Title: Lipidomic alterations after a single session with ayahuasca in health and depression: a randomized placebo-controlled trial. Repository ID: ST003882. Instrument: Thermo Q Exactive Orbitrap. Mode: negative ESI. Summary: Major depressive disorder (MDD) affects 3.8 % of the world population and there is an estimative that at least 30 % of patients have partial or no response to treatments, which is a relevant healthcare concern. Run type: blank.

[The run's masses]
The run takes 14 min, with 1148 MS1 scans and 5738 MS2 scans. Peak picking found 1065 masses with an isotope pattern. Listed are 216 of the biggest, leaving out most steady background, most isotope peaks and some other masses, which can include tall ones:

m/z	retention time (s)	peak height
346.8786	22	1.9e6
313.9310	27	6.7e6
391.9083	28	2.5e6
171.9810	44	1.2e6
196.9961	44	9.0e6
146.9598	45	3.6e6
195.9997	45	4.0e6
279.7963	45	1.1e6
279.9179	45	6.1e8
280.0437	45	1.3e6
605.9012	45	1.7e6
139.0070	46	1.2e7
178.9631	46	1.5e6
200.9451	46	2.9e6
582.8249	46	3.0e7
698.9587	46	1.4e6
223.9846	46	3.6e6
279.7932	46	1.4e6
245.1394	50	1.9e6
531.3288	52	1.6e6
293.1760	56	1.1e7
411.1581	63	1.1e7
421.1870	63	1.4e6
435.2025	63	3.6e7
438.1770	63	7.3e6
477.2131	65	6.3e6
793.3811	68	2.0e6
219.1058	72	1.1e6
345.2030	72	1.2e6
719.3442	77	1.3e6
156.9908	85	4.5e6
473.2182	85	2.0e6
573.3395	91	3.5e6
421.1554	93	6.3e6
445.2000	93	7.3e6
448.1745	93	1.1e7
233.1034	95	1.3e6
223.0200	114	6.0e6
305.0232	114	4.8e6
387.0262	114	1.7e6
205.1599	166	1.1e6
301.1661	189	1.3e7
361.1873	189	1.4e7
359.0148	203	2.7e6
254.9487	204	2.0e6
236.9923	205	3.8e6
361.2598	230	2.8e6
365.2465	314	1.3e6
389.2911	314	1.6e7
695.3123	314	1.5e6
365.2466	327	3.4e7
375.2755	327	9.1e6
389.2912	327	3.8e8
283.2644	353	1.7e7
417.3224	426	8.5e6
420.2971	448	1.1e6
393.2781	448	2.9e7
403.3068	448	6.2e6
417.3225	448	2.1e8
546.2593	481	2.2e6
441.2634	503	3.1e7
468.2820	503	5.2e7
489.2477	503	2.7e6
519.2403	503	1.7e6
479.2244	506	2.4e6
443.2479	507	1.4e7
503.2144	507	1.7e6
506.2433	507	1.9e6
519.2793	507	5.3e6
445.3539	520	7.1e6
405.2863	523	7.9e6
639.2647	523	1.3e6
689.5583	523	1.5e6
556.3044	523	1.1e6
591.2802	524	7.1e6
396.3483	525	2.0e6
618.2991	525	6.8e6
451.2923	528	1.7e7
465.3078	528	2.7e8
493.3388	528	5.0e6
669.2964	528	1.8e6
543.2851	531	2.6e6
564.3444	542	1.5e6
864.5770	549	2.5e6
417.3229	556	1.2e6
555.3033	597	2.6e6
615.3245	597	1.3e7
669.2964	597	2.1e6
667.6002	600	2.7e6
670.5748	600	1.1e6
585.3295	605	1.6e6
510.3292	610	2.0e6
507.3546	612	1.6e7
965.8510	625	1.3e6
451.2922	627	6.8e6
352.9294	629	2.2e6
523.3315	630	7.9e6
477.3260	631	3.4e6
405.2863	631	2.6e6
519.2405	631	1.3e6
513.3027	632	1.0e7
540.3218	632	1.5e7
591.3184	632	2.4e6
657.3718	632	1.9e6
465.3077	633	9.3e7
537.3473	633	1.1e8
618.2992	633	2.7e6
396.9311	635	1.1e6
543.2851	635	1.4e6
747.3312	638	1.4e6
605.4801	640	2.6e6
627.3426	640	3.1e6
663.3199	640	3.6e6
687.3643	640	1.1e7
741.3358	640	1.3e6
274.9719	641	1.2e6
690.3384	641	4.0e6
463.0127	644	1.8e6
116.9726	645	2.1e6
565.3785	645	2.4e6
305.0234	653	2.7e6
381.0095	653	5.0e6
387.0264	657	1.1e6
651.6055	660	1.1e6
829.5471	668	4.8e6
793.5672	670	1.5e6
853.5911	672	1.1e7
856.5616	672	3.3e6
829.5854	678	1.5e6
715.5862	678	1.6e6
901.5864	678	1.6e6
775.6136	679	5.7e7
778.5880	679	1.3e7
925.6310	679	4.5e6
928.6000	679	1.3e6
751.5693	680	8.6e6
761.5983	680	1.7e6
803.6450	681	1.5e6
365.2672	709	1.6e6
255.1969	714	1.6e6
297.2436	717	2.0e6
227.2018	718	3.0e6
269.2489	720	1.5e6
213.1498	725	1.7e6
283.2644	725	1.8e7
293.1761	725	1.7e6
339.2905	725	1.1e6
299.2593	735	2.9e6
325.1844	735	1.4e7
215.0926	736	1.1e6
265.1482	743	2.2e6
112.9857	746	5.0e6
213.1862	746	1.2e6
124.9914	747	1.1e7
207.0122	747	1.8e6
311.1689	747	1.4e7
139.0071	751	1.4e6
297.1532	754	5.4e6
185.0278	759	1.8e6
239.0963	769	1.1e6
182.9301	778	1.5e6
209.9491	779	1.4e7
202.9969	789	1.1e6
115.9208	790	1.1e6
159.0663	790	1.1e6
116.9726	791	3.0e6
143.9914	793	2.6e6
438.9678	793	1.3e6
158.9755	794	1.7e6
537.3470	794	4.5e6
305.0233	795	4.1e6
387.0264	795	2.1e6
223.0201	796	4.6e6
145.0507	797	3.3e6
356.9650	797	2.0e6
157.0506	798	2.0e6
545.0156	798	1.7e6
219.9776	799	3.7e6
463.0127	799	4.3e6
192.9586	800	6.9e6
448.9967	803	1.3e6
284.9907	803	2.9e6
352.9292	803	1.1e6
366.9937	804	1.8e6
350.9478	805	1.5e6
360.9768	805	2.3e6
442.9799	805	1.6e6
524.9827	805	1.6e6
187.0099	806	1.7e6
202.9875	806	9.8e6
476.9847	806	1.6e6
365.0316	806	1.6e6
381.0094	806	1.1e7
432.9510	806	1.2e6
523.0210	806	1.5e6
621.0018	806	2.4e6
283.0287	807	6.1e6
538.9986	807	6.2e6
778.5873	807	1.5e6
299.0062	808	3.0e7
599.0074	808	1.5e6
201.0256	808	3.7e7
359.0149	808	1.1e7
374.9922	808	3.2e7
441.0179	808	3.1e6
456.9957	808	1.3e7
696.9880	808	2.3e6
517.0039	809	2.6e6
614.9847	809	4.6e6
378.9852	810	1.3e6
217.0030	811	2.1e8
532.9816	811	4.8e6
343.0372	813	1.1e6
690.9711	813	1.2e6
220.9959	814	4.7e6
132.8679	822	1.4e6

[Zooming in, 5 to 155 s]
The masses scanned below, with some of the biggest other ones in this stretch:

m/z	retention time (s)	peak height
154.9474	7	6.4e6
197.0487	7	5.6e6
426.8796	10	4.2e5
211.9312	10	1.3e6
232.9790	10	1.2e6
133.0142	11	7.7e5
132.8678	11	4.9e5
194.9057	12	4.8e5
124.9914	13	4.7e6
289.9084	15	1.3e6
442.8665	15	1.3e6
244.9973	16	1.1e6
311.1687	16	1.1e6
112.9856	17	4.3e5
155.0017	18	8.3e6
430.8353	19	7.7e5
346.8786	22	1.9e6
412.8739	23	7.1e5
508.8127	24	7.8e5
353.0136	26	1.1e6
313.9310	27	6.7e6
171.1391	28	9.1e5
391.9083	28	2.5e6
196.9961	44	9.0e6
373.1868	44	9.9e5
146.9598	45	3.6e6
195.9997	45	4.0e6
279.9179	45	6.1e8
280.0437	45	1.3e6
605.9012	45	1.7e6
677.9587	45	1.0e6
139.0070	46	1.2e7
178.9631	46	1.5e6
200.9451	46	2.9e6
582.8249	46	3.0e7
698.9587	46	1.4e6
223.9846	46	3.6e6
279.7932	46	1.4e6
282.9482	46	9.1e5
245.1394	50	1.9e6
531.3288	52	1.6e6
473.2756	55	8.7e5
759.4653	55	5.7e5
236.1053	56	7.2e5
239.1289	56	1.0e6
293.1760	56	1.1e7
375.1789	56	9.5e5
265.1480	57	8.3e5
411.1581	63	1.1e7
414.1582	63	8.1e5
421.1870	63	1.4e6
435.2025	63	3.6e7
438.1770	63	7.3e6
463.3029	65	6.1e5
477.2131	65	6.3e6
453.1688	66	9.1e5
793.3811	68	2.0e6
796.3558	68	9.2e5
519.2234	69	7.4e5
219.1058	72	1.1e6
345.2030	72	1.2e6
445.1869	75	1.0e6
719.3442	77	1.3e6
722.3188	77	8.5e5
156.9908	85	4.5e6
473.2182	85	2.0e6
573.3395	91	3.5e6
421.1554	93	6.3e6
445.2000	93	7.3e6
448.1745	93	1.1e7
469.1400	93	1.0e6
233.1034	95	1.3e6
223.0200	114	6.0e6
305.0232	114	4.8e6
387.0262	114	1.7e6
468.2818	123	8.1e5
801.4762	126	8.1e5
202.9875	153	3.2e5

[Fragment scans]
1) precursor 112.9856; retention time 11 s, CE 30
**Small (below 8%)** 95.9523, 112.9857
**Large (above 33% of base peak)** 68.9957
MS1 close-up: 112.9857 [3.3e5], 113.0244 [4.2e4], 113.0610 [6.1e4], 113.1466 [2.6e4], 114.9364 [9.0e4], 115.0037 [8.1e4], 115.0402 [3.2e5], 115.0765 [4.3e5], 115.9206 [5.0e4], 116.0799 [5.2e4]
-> Tentatively Trifluoroacetic acid, O=C(O)C(F)(F)F (C2HF3O2, [M-H]-). Class: Carboxylic acids and derivatives.
Peaks: 112.9857 precursor; 68.9957 CF3-
Chance of each structure for C2HF3O2 [M-H]-: Trifluoroacetic acid, O=C(O)C(F)(F)F: 69%; none of these: 31%

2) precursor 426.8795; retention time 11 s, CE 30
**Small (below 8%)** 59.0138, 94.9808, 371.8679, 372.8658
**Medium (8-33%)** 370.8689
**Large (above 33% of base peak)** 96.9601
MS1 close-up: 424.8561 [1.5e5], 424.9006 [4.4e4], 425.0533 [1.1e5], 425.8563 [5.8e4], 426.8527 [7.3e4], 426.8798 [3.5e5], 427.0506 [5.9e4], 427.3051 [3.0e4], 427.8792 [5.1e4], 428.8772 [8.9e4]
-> Reads as inorganic or metal-containing ion.

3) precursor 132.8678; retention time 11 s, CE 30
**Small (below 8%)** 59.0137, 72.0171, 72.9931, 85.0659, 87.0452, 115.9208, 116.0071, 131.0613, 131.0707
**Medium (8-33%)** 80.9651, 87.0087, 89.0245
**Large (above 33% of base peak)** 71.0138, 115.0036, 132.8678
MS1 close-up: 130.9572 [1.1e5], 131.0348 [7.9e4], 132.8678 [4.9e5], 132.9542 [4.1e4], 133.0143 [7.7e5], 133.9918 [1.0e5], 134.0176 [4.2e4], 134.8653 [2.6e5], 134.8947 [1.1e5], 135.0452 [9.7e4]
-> No formula scored well. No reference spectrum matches. The spectrum may be mixed.

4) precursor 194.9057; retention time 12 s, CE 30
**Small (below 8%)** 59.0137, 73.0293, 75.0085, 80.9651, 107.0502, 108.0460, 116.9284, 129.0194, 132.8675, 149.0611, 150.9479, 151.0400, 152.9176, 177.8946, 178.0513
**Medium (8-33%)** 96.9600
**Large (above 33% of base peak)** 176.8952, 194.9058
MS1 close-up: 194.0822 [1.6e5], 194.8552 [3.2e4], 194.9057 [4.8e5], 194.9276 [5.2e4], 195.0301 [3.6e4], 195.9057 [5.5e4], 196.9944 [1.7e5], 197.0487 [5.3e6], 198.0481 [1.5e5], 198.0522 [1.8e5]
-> Reads as inorganic or metal-containing ion.

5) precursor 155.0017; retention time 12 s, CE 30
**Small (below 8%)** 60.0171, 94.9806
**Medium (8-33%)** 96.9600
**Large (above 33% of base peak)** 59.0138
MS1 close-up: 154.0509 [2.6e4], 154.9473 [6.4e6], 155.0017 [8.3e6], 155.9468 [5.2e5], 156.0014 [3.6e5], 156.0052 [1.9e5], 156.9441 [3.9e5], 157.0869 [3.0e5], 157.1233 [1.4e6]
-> Ion formula probably C3H7O5S-. This spectrum alone may not be enough to confirm it.
Peaks: 96.9600 HO4S-; 59.0138 C2H3O2-
Chance of each structure for C3H8O5S [M-H]-: LLQ, O=S(=O)(O)CC(O)CO: 45%; 2,2-dihydroxypropane-1-sulfonic acid, CC(O)(O)CS(=O)(=O)O: 3%; none of these: 52%

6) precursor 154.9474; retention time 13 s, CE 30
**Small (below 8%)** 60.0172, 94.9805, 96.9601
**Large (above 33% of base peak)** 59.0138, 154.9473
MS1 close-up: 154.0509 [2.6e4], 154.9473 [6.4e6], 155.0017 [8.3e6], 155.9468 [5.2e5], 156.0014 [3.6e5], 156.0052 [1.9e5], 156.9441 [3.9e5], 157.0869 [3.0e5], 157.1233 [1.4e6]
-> Likely formula C2H4O4S2 ([M-H]-, ion C2H3O4S2-). This scan alone may not settle the call. The spectrum may be mixed.
Peaks: 154.9473 precursor; 96.9601 HO4S-; 59.0138 C2H3O2-

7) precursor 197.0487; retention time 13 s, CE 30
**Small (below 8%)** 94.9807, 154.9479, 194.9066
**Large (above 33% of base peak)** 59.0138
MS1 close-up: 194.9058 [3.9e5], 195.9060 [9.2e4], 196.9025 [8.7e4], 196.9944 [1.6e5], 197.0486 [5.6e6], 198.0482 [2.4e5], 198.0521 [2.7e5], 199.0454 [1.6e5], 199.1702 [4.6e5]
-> Small ions: 59.0138 C2H3O2-. Formula candidates: C6H13O5S- 0.87; C8H10N2O2P- 0.13. If right, neutral C6H14O5S, [M-H]-. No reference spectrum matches.

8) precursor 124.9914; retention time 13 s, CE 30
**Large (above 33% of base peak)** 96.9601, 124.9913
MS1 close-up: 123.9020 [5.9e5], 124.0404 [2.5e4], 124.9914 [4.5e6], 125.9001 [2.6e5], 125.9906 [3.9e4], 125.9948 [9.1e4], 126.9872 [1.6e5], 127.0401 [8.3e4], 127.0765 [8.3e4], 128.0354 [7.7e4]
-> [M-H]- of C2H6O4S, probably Ethyl sulfate, CCOS(=O)(=O)O. Class: Organic sulfuric acids and derivatives.
Peaks: 124.9913 precursor; 96.9601 HO4S- hydrogen sulfate
Chance of each structure for C2H6O4S [M-H]-: Ethyl sulfate, CCOS(=O)(=O)O: 86%; none of these: 14%

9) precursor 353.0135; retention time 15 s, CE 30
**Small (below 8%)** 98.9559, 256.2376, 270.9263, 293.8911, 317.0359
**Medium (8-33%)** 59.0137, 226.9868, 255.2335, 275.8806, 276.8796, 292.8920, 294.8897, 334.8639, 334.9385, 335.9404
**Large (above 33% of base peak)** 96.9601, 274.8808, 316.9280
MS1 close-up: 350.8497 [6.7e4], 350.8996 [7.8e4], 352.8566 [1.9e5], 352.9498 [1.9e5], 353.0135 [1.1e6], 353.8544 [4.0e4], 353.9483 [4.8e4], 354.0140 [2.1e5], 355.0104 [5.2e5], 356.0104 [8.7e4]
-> Reads as inorganic or metal-containing ion.

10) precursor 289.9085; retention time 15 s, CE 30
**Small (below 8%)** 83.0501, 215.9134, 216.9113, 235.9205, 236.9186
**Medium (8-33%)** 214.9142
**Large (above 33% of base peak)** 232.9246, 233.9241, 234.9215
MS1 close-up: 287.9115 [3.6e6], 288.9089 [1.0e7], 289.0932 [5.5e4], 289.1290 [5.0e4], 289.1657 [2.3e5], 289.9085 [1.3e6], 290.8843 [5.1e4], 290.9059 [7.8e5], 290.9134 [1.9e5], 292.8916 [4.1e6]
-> Reads as inorganic or metal-containing ion.

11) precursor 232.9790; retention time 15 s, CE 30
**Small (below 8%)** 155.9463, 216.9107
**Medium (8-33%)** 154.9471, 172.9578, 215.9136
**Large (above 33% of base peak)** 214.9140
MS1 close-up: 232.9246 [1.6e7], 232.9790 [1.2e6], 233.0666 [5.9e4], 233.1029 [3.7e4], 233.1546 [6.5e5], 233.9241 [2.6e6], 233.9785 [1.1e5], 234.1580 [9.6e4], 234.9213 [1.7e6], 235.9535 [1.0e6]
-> Reads as inorganic or metal-containing ion. The spectrum may be mixed.

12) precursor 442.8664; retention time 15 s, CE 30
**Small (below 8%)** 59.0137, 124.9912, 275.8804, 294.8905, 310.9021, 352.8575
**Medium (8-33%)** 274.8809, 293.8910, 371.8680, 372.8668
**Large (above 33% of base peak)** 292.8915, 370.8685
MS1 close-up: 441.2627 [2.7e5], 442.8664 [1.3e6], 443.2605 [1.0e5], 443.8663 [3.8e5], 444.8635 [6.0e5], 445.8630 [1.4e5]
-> Reads as inorganic or metal-containing ion.

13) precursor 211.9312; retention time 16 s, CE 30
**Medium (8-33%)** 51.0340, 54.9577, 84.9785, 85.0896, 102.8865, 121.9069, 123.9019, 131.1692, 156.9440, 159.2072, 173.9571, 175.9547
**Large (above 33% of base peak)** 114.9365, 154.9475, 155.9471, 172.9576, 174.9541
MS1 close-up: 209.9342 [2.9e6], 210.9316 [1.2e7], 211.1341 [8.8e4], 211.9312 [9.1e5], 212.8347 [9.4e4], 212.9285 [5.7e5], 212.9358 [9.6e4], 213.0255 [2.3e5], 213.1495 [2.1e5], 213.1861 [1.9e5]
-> Reads as inorganic or metal-containing ion.

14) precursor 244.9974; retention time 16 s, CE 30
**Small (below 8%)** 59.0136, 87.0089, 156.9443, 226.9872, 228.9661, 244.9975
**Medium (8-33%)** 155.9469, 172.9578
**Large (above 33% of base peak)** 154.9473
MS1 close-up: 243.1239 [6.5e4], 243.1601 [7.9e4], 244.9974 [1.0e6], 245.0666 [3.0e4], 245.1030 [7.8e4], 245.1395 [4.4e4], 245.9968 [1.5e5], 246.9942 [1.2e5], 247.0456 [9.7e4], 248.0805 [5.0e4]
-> Reads as inorganic or metal-containing ion.

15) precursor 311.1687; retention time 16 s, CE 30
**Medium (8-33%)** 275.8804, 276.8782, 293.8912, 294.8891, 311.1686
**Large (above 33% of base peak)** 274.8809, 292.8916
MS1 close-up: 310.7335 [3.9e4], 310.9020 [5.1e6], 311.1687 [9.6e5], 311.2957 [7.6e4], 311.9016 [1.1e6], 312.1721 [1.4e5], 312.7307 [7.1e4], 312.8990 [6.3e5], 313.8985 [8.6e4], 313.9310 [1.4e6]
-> Likely formula C17H28O3S ([M-H]-, ion C17H27O3S-). Some main peaks are unassigned, so the spectrum may be mixed. The spectrum may be mixed.

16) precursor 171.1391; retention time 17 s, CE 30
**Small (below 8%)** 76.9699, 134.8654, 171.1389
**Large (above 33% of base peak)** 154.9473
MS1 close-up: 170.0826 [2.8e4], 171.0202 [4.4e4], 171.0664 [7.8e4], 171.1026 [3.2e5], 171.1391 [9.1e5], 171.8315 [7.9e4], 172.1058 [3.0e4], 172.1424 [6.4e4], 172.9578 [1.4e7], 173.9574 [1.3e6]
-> Likely formula C10H20O2 ([M-H]-, ion C10H19O2-). Some main peaks are unassigned, so the spectrum may be mixed.

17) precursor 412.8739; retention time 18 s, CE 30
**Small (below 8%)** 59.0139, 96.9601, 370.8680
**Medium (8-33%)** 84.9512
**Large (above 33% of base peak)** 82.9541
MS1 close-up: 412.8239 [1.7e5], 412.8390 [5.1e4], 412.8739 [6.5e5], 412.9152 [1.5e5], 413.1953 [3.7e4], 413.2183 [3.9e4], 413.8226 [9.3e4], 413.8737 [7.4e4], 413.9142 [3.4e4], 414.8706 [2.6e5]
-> Reads as inorganic or metal-containing ion.

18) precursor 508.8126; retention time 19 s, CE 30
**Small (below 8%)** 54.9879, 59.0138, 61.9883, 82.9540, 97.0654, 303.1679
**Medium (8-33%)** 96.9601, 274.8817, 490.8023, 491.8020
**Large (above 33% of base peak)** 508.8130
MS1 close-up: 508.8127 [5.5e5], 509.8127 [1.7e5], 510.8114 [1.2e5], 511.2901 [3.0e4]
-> Reads as inorganic or metal-containing ion.

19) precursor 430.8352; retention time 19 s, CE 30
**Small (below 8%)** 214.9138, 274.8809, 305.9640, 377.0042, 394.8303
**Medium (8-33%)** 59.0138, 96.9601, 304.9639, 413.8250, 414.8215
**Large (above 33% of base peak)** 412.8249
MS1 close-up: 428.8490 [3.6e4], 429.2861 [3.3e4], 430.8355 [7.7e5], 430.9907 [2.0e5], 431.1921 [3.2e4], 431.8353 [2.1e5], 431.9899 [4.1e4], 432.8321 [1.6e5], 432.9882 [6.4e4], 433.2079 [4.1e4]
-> Reads as inorganic or metal-containing ion.

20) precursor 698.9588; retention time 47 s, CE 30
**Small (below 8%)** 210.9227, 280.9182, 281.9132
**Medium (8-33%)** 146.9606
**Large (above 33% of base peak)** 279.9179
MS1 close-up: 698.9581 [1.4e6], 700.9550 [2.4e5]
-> Reads as inorganic or metal-containing ion.

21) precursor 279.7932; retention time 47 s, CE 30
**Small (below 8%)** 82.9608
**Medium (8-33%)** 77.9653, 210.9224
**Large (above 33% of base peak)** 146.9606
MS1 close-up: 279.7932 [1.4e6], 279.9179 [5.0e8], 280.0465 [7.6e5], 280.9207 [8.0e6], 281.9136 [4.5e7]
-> Reads as inorganic or metal-containing ion. The spectrum may be mixed.

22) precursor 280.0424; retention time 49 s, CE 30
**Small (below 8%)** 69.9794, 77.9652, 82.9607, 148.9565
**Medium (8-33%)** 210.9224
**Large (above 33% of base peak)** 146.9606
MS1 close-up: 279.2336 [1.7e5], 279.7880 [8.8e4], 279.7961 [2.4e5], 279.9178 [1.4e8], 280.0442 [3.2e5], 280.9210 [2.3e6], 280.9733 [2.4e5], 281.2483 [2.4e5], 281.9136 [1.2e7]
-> Reads as inorganic or metal-containing ion. The spectrum may be mixed.

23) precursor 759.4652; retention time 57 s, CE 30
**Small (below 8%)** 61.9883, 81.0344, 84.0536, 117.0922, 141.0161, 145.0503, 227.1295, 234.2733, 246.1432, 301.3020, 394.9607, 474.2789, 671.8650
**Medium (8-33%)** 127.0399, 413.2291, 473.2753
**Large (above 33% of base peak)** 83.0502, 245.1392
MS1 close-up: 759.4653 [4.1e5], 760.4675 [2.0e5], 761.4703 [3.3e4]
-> Small ions: 127.0399 C6H7O3-, 83.0502 C5H7O-, 81.0344 C5H5O-. No formula scored well. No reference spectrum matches.

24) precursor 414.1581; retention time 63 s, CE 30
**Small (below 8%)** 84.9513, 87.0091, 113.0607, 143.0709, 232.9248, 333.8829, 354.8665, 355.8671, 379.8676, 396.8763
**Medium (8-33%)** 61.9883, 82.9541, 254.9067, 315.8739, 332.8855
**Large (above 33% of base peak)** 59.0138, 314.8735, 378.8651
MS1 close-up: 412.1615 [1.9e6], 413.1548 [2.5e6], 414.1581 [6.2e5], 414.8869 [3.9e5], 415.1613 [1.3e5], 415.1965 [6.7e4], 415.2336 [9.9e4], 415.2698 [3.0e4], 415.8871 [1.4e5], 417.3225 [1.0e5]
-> Small ions: 87.0091 C3H3O3-, 59.0138 C2H3O2-. No formula scored well. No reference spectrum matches.

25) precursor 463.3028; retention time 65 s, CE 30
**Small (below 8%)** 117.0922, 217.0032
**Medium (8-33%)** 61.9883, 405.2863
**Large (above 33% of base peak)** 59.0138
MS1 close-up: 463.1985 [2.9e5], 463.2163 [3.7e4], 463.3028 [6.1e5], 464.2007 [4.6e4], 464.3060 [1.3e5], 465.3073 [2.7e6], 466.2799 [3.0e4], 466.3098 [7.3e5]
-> Formula candidates: C22H43N2O8- 0.68. Under C22H43N2O8-: assigned ions: 405.2863 C21H41O7-, 117.0922 C6H13O2-, 59.0138 C2H3O2-. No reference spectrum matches.

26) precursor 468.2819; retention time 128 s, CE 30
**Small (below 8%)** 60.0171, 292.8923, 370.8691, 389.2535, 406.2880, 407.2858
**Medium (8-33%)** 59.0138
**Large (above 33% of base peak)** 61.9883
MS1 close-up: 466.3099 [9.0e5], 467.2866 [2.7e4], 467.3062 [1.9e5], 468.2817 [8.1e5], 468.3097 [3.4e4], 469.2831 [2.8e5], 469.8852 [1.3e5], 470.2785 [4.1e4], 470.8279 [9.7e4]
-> Small ions: 59.0138 C2H3O2-. Formula candidates: C21H42NO10- 0.83. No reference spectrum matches.

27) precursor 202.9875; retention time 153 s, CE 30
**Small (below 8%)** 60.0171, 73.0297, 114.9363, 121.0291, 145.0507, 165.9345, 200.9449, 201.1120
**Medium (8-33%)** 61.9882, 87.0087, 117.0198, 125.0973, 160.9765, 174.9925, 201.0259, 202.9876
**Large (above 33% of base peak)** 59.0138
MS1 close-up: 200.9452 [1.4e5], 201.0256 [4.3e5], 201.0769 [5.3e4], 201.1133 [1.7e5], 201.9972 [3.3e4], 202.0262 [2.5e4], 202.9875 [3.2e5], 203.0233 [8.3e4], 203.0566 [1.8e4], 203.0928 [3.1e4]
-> Mass differences fit CO to 174.9925, C2H2O to 160.9765. Small ions: 87.0087 C3H3O3-, 59.0138 C2H3O2-. Formula candidates: C3H9O6P2- 0.16. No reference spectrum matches.

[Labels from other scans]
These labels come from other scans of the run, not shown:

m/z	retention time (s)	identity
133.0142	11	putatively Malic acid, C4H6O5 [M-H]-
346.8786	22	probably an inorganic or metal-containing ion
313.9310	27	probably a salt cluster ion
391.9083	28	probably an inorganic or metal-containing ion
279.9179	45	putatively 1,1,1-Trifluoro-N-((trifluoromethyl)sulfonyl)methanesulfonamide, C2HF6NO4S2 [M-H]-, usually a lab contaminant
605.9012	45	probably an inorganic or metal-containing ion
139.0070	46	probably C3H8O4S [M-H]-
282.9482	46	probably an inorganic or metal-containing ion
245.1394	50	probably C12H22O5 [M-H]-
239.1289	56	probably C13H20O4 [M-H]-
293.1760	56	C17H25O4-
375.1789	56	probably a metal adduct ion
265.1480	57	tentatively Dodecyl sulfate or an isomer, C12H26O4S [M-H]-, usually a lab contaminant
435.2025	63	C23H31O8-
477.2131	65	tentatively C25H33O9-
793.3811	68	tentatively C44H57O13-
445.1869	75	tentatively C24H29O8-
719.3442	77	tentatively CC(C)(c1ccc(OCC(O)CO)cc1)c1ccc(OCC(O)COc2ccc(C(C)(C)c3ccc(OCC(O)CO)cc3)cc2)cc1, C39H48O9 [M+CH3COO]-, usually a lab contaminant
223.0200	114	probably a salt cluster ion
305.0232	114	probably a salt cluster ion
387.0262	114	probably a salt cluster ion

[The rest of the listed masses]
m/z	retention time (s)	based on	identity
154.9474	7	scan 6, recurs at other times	probably C2H4O4S2 [M-H]- (the spectrum may be mixed) (perhaps background, or a peak's tail)
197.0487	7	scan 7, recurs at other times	unassigned (perhaps background, or a peak's tail)
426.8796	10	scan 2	probably an inorganic or metal-containing ion
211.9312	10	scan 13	probably an inorganic or metal-containing ion
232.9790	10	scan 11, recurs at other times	probably an inorganic or metal-containing ion (perhaps background, or a peak's tail)
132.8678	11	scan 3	unassigned
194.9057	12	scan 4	probably an inorganic or metal-containing ion
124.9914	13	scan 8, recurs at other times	likely Ethyl sulfate, C2H6O4S [M-H]- (perhaps background, or a peak's tail)
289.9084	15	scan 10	probably an inorganic or metal-containing ion
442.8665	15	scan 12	probably an inorganic or metal-containing ion
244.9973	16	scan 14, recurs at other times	probably an inorganic or metal-containing ion (perhaps background, or a peak's tail)
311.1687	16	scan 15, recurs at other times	probably C17H28O3S [M-H]- (the spectrum may be mixed) (perhaps background, or a peak's tail)
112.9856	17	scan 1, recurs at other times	tentatively Trifluoroacetic acid, C2HF3O2 [M-H]-, usually a lab contaminant (perhaps background, or a peak's tail)
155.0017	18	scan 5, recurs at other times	tentatively C3H7O5S- (perhaps background, or a peak's tail)
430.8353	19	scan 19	probably an inorganic or metal-containing ion
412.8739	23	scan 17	probably an inorganic or metal-containing ion
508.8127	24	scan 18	probably an inorganic or metal-containing ion
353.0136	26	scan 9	probably an inorganic or metal-containing ion
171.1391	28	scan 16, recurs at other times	probably C10H20O2 [M-H]- (the spectrum may be mixed) (perhaps background, or a peak's tail)
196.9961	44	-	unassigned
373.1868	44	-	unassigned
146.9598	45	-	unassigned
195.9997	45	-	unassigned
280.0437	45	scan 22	probably an inorganic or metal-containing ion
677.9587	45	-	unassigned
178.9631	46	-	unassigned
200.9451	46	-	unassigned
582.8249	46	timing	probably [2M+Na-2H]- of the molecule that gives 279.9179 (C2HF6NO4S2), usually a lab contaminant
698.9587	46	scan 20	probably an inorganic or metal-containing ion
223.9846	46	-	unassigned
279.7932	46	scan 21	probably an inorganic or metal-containing ion
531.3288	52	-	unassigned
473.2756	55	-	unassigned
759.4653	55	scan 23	unassigned
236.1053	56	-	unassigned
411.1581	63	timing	probably [M+Cl]- of the molecule that gives 435.2025 (C21H28O6)
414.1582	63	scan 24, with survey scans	probably an isotope peak of 411.1581
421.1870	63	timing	probably [M+HCOO]- of the molecule that gives 435.2025 (C21H28O6)
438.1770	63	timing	probably [M+NO3]- of the molecule that gives 435.2025 (C21H28O6)
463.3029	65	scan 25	unassigned
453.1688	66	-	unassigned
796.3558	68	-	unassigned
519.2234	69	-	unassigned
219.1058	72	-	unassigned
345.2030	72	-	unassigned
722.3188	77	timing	probably [M+NO3]- of the molecule that gives 719.3442 (C39H48O9), usually a lab contaminant
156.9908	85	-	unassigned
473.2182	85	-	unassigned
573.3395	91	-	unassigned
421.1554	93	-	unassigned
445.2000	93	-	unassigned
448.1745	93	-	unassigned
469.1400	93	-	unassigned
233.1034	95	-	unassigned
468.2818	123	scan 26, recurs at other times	unassigned (perhaps background, or a peak's tail)
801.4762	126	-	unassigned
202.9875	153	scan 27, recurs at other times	unassigned (perhaps background, or a peak's tail)

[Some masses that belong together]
- At 45 s, 2 masses probably come from one molecule, putatively 1,1,1-Trifluoro-N-((trifluoromethyl)sulfonyl)methanesulfonamide (C2HF6NO4S2), usually a lab contaminant: 279.9179 [M-H]- and 582.8249 [2M+Na-2H]-.
- At 63 s, 4 masses probably come from one molecule, C21H28O6: 435.2025 [M+CH3COO]-, 421.1870 [M+HCOO]-, 411.1581 [M+Cl]- and 438.1770 [M+NO3]-.
- At 77 s, 2 masses probably come from one molecule, tentatively CC(C)(c1ccc(OCC(O)CO)cc1)c1ccc(OCC(O)COc2ccc(C(C)(C)c3ccc(OCC(O)CO)cc3)cc2)cc1 (C39H48O9), usually a lab contaminant: 719.3442 [M+CH3COO]- and 722.3188 [M+NO3]-.